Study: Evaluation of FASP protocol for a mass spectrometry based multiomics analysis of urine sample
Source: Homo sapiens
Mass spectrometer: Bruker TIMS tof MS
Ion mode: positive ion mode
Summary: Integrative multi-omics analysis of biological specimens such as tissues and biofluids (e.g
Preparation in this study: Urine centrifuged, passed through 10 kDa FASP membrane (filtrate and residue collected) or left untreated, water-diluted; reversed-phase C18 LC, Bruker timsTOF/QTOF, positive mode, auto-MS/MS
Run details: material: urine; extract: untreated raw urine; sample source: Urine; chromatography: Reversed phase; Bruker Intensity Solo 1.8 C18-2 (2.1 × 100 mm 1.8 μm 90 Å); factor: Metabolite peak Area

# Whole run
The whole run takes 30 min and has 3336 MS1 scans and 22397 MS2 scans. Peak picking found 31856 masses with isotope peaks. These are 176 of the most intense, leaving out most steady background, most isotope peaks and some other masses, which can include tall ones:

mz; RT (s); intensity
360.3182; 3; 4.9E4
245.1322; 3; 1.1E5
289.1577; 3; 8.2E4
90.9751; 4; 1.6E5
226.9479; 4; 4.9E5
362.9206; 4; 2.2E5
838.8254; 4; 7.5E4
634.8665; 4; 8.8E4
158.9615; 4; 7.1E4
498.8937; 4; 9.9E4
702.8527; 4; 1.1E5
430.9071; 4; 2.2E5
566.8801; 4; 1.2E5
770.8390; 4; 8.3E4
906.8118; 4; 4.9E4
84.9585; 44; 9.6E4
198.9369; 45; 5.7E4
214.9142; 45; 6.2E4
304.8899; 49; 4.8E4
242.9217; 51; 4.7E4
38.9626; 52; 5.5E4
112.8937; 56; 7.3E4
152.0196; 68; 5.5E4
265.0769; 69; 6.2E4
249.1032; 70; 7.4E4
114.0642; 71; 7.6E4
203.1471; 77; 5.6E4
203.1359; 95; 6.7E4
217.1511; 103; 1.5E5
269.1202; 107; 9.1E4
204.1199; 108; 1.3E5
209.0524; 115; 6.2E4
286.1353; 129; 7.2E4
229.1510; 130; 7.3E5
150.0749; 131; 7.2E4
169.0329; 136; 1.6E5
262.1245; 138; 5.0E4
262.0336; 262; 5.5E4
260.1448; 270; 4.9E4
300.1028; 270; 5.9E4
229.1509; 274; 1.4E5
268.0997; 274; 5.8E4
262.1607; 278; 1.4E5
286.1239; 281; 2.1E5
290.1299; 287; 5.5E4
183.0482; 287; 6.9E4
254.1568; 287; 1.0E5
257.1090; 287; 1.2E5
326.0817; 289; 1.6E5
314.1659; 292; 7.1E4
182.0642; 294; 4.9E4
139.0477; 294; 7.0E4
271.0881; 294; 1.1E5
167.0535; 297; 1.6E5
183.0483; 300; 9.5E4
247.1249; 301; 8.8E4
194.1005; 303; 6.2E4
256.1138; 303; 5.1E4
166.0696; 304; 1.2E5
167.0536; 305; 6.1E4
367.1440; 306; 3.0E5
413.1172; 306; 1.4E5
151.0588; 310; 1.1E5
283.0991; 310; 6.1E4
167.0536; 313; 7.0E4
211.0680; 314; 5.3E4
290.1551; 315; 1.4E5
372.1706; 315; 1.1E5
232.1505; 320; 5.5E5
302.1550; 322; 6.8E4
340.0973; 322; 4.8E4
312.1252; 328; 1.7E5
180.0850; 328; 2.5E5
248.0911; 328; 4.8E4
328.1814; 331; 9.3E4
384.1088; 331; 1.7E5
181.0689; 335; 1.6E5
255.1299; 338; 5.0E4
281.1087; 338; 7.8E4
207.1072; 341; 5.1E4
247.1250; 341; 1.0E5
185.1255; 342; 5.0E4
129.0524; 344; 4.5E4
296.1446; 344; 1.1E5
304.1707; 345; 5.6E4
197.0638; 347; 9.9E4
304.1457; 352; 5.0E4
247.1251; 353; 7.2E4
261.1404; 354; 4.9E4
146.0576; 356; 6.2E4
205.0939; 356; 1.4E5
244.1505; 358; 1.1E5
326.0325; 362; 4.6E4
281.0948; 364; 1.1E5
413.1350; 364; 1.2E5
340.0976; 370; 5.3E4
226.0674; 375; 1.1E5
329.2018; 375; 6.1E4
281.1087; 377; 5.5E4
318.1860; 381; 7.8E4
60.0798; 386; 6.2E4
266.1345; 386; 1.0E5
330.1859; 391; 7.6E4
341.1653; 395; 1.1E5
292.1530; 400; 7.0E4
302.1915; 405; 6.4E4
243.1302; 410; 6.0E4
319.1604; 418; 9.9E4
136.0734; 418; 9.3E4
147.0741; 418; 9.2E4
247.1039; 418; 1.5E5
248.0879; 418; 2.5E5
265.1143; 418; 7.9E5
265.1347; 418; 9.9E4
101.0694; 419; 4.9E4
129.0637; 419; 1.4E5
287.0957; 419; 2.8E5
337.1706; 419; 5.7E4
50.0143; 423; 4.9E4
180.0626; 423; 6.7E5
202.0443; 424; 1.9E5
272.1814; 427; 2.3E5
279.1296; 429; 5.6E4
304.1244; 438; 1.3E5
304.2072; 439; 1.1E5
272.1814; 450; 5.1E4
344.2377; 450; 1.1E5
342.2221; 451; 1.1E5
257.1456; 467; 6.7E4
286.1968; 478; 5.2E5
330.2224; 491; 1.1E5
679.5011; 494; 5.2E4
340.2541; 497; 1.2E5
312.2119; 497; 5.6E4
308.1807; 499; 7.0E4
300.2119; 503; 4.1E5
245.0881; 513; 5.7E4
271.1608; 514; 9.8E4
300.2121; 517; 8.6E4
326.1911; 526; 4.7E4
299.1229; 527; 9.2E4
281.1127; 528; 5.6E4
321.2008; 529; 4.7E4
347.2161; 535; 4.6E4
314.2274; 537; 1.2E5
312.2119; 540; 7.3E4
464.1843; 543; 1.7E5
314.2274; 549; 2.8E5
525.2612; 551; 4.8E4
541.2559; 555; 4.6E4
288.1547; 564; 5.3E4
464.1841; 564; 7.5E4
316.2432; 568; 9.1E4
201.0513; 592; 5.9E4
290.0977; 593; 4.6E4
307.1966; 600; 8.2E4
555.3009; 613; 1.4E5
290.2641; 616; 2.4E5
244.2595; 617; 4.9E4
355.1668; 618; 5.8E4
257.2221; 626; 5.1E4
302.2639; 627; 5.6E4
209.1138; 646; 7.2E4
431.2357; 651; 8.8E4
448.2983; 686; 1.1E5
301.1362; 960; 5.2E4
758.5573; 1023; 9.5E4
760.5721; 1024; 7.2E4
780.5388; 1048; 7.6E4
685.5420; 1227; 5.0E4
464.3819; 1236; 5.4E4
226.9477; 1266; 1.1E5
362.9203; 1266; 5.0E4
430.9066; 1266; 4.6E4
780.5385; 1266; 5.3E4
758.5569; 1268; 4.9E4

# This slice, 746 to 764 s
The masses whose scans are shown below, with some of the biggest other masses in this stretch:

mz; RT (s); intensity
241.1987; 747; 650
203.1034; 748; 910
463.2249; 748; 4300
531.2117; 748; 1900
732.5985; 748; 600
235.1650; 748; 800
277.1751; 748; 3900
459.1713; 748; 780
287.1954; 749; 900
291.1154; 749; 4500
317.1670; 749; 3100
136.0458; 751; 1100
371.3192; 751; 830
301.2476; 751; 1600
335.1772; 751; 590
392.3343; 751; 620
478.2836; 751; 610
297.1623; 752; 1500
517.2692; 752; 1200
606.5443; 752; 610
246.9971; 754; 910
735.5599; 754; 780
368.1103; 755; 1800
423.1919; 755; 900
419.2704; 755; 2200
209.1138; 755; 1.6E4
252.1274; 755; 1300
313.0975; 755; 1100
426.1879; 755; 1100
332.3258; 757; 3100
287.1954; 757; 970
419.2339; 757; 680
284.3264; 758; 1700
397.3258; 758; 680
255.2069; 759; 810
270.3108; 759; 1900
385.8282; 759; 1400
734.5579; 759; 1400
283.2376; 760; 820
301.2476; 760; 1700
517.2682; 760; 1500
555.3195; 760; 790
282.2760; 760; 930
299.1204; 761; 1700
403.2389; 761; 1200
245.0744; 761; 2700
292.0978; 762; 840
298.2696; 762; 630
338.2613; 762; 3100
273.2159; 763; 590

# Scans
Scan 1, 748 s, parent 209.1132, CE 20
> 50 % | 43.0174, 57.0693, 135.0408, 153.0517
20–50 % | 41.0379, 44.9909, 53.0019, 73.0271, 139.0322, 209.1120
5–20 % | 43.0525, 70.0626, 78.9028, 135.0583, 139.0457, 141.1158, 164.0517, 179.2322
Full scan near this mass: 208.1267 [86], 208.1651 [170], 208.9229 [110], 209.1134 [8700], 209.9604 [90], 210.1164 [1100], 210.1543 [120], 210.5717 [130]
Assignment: Tentative composition C12H17O3+.
Annotated peaks: m/z 73.0271 C3H5O2+ (C9H12O lost) | m/z 57.0693 C4H9+ (C8H8O3 lost) | m/z 53.0019 C3HO+ (C9H16O2 lost) | m/z 43.0525 C3H7+ (C9H10O3 lost) | m/z 43.0174 C2H3O+ (C10H14O2 lost) | m/z 41.0379 C3H5+ (C9H12O3 lost)

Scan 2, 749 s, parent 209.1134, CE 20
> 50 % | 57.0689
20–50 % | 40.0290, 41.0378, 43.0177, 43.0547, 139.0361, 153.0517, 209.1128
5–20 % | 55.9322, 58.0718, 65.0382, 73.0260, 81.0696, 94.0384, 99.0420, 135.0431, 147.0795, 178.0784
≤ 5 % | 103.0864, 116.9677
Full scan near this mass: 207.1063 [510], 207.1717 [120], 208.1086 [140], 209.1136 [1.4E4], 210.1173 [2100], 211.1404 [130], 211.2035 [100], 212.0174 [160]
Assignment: Tentative composition C12H17O3+.
Annotated peaks: m/z 147.0795 C10H11O+ (C2H6O2 lost) | m/z 135.0431 C8H7O2+ (C4H10O lost) | m/z 99.0420 C5H7O2+ (C7H10O lost) | m/z 81.0696 C6H9+ (C6H8O3 lost) | m/z 65.0382 C5H5+ (C7H12O3 lost) | m/z 57.0689 C4H9+ (C8H8O3 lost) | m/z 43.0547 C3H7+ (C9H10O3 lost) | m/z 43.0177 C2H3O+ (C10H14O2 lost) | m/z 41.0378 C3H5+ (C9H12O3 lost)

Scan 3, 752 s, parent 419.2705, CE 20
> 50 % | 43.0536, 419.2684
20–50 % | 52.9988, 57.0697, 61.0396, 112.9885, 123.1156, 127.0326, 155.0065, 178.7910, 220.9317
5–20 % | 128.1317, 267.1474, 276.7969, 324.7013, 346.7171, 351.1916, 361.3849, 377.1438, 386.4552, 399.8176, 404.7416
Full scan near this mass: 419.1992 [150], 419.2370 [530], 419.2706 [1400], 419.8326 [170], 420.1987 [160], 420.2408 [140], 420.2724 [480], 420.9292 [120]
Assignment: By mass alone: 57.0697 C4H9+, 43.0536 C3H7+. No confident formula. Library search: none.

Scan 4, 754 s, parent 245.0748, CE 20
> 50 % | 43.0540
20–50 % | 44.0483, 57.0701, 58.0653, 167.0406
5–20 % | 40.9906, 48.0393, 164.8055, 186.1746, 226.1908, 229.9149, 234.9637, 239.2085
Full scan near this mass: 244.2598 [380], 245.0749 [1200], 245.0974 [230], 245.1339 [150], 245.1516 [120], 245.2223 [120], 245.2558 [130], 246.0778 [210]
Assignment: Ranked ion formulas (unconfirmed): C9H13N2O6+ 0.55; C13H13N2OS+ 0.31. The first would be C9H12N2O6 as [M+H]+. Assuming C9H13N2O6+: assigned ions: 58.0653 C3H8N+, 57.0701 C4H9+, 44.0483 C2H6N+, 43.0540 C3H7+. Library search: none.

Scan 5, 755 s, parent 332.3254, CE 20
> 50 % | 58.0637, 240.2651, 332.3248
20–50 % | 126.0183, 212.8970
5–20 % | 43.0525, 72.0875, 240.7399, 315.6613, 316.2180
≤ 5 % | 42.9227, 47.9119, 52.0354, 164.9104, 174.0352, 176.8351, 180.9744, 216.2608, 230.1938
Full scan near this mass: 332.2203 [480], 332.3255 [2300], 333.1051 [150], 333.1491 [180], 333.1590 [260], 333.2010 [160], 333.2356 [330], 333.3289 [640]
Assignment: By mass alone: 58.0637 C3H8N+, 43.0525 C3H7+. Ranked ion formulas (unconfirmed): C23H42N+ 0.31. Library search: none.

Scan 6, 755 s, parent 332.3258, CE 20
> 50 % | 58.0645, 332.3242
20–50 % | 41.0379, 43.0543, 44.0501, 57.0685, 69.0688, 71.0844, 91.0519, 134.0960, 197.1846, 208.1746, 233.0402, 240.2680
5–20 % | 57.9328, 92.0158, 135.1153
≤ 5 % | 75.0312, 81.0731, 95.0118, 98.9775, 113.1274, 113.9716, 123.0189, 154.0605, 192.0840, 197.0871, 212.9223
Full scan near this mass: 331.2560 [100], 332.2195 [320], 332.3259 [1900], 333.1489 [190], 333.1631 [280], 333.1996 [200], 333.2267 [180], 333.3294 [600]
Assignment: By mass alone: 71.0844 C5H11+, 69.0688 C5H9+, 58.0645 C3H8N+, 57.0685 C4H9+, 44.0501 C2H6N+, 43.0543 C3H7+, 41.0379 C3H5+. No confident formula. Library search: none.

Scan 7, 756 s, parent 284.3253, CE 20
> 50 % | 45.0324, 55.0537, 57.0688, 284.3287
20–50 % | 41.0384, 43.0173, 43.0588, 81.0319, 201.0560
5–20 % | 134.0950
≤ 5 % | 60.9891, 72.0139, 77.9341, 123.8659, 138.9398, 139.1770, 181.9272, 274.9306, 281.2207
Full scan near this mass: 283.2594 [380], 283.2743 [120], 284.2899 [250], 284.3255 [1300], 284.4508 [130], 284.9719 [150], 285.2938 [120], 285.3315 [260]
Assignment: By mass alone: 57.0688 C4H9+, 55.0537 C4H7+, 45.0324 C2H5O+, 43.0173 C2H3O+, 41.0384 C3H5+. No confident formula. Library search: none.

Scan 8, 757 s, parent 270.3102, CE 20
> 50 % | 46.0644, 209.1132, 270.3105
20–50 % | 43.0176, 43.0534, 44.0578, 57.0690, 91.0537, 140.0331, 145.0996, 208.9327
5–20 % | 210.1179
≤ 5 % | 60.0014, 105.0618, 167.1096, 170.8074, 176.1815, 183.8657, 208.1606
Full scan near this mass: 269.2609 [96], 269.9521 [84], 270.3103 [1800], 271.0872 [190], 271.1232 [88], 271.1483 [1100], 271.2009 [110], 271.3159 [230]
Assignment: By mass alone: 57.0690 C4H9+, 46.0644 C2H8N+, 43.0534 C3H7+, 43.0176 C2H3O+. No confident formula. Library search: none.

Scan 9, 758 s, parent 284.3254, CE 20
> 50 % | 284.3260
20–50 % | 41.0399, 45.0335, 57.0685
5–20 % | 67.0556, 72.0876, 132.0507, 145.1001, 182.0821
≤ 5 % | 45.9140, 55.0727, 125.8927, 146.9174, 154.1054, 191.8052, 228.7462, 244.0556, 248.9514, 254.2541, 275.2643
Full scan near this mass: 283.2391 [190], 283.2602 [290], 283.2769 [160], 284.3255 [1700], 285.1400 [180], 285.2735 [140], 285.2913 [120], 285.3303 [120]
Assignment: By mass alone: 67.0556 C5H7+, 57.0685 C4H9+, 45.0335 C2H5O+, 41.0399 C3H5+. No confident formula. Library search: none.

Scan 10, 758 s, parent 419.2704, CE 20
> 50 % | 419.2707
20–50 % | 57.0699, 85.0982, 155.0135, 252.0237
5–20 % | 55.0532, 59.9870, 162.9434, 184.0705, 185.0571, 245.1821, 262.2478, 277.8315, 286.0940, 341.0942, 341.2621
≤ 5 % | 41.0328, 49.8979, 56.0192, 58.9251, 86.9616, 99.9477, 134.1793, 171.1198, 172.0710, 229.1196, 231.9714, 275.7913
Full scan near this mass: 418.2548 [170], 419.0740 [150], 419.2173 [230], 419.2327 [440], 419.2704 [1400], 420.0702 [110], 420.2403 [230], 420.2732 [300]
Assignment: By mass alone: 57.0699 C4H9+, 55.0532 C4H7+. No confident formula. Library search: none.

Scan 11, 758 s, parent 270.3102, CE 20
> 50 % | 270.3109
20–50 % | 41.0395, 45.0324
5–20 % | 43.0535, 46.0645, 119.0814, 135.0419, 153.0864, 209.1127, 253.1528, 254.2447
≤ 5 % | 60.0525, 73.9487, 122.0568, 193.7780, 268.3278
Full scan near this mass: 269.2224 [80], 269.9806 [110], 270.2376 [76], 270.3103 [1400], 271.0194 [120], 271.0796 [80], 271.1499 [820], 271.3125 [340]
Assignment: By mass alone: 46.0645 C2H8N+, 45.0324 C2H5O+, 43.0535 C3H7+, 41.0395 C3H5+. No confident formula. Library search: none.

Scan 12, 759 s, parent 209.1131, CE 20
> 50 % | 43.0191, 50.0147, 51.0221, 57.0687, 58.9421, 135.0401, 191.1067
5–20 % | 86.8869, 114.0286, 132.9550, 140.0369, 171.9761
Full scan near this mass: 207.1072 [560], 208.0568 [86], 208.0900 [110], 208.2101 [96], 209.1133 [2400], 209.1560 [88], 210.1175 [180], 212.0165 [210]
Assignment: By mass alone: 57.0687 C4H9+, 43.0191 C2H3O+. No confident formula. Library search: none.

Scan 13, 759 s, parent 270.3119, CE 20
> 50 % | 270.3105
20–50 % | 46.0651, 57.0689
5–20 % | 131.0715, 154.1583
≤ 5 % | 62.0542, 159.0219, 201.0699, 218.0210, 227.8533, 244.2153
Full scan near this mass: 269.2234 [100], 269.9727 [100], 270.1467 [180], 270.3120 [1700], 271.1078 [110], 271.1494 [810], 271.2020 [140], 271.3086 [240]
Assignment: By mass alone: 57.0689 C4H9+, 46.0651 C2H8N+. Ranked ion formulas (unconfirmed): C18H40N+ 0.47. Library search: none.

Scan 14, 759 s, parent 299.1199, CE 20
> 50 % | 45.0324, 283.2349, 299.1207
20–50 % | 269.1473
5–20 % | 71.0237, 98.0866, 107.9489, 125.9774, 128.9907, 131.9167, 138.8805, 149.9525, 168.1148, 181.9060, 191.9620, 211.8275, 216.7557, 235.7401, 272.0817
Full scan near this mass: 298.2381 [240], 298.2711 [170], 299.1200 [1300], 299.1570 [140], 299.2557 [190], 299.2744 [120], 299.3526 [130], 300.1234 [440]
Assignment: By mass alone: 71.0237 C2H3N2O+, 45.0324 C2H5O+. No confident formula. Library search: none.

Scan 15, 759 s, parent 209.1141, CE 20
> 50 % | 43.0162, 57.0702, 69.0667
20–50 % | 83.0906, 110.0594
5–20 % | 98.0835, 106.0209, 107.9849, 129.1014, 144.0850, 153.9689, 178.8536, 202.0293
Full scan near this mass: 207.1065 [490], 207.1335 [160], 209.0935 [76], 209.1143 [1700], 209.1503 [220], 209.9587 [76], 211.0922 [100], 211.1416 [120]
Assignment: Tentative composition C12H17O3+. This scan alone may not settle the call.
Annotated peaks: m/z 57.0702 C4H9+ (C8H8O3 lost) | m/z 43.0162 C2H3O+ (C10H14O2 lost)

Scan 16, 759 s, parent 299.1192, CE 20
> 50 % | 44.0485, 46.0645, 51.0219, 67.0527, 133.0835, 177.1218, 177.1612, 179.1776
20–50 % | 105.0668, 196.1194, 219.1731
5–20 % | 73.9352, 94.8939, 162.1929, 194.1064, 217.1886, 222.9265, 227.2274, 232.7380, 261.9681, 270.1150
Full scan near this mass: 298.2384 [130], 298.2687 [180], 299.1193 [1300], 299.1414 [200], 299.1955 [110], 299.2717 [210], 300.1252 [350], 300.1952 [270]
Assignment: By mass alone: 46.0645 C2H8N+, 44.0485 C2H6N+. No confident formula. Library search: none.

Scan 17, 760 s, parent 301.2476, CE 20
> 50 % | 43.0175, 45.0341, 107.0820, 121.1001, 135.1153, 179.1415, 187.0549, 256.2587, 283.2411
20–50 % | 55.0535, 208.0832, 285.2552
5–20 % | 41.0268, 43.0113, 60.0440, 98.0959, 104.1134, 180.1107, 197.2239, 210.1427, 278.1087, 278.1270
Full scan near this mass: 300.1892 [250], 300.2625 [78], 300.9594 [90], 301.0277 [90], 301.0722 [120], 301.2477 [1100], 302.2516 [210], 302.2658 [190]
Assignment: Tentative composition C21H33O+. This scan alone may not settle the call.
Ranked candidates: 24% 3alpha-hydroxy-5alpha-pregnan-20-one, CC(=O)C1CCC2C3CCC4CC(O)CCC4(C)C3CCC12C as [M+H-H2O]+ | 6% 5alpha-Pregn-2-en-20-one, CC(=O)C1CCC2C3CCC4CC=CCC4(C)C3CCC12C as [M+H]+ | 3% CC1CC2(C)C(CCC3C4=C(CCC32)C(C)(C)CC4)CC1=O as [M+H]+ | 67% something else
Annotated peaks: m/z 283.2411 C21H31+ (H2O lost) | m/z 197.2239 C14H29+ (C7H4O lost) | m/z 179.1415 C12H19O+ (C9H14 lost) | m/z 135.1153 C10H15+ (C11H18O lost) | m/z 121.1001 C9H13+ (C12H20O lost) | m/z 55.0535 C4H7+ | m/z 45.0341 C2H5O+ | m/z 43.0175 C2H3O+

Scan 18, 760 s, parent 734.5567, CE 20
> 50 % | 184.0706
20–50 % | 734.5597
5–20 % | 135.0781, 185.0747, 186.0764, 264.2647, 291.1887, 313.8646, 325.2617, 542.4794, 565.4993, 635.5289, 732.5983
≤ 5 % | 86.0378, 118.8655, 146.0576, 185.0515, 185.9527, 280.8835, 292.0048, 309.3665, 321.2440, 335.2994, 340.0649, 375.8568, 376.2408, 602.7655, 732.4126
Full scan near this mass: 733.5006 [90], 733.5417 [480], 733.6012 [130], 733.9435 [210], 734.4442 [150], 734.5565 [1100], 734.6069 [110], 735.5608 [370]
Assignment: Tentatively the lipid PC 32:0 (C40H80NO8P, [M+H]+).
Annotated peaks: m/z 734.5597 C40H81NO8P+ (precursor) | m/z 264.2647 C18H34N+ | m/z 186.0764 C8H12NO4+ | m/z 184.0706 C5H15NO4P+ | m/z 135.0781 C9H11O+

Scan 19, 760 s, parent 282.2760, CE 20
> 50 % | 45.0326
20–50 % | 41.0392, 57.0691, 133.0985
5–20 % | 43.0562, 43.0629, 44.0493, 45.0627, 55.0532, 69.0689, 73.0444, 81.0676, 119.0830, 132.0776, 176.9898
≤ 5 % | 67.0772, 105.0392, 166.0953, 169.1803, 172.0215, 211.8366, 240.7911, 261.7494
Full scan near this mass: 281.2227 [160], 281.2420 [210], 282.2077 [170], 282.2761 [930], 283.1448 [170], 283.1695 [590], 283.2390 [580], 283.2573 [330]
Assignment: Tentative composition C18H36NO+. This spectrum alone may not be enough to confirm it.
Annotated peaks: m/z 81.0676 C6H9+ | m/z 69.0689 C5H9+ | m/z 57.0691 C4H9+ | m/z 55.0532 C4H7+ | m/z 45.0326 C2H5O+ | m/z 44.0493 C2H6N+ | m/z 41.0392 C3H5+

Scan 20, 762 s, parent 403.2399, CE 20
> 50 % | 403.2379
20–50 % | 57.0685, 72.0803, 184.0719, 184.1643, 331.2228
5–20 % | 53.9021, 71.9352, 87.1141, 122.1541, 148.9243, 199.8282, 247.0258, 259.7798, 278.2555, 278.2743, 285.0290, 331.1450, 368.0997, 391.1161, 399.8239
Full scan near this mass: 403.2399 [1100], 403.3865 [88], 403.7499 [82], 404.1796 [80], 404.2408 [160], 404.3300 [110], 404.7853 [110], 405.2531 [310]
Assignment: By mass alone: 72.0803 C4H10N+, 57.0685 C4H9+. No confident formula. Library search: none.

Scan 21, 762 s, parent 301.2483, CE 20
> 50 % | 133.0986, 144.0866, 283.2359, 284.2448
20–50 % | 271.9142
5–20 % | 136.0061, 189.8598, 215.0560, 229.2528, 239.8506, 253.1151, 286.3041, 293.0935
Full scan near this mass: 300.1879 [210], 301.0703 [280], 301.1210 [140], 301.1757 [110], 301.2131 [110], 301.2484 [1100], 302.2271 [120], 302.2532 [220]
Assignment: Tentative composition C21H33O+. This scan alone may not settle the call. Much of the strong signal is not assigned to this ion. The spectrum may be mixed.

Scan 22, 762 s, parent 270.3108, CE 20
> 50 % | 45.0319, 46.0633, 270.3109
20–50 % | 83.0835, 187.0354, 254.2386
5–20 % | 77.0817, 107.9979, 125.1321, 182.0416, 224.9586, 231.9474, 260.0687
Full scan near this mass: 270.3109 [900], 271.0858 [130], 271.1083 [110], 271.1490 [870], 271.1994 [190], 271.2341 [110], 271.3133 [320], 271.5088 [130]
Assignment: Composition C18H40N+; not identified further. This scan alone may not settle the call.

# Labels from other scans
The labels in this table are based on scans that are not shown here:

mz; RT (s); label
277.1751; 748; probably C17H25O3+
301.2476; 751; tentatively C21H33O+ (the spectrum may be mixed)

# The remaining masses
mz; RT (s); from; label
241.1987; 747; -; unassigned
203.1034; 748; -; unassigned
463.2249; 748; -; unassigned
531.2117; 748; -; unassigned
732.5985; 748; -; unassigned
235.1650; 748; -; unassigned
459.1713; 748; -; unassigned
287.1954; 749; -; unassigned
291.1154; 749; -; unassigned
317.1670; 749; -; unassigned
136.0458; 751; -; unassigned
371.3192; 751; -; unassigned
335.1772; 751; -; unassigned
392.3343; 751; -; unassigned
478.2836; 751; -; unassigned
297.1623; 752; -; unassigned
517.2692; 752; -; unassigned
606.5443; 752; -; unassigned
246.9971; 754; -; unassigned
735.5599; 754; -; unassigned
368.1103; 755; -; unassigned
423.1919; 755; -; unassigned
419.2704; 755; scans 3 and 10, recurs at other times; unassigned (perhaps background, or a peak's tail)
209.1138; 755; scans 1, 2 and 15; tentatively C12H17O3+
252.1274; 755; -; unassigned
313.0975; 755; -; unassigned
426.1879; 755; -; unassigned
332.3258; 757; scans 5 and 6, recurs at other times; unassigned (perhaps background, or a peak's tail)
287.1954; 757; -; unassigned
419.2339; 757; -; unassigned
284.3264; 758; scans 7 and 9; unassigned
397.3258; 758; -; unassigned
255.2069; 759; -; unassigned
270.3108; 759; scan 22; probably C18H40N+
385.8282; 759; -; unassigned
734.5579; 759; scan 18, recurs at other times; tentatively PC 32:0, C40H80NO8P [M+H]+ (perhaps background, or a peak's tail)
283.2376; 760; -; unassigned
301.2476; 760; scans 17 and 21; tentatively C21H33O+
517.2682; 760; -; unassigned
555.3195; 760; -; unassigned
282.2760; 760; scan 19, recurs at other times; tentatively C18H36NO+ (perhaps background, or a peak's tail)
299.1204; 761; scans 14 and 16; unassigned
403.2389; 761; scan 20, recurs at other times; unassigned (perhaps background, or a peak's tail)
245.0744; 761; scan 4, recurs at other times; unassigned (perhaps background, or a peak's tail)
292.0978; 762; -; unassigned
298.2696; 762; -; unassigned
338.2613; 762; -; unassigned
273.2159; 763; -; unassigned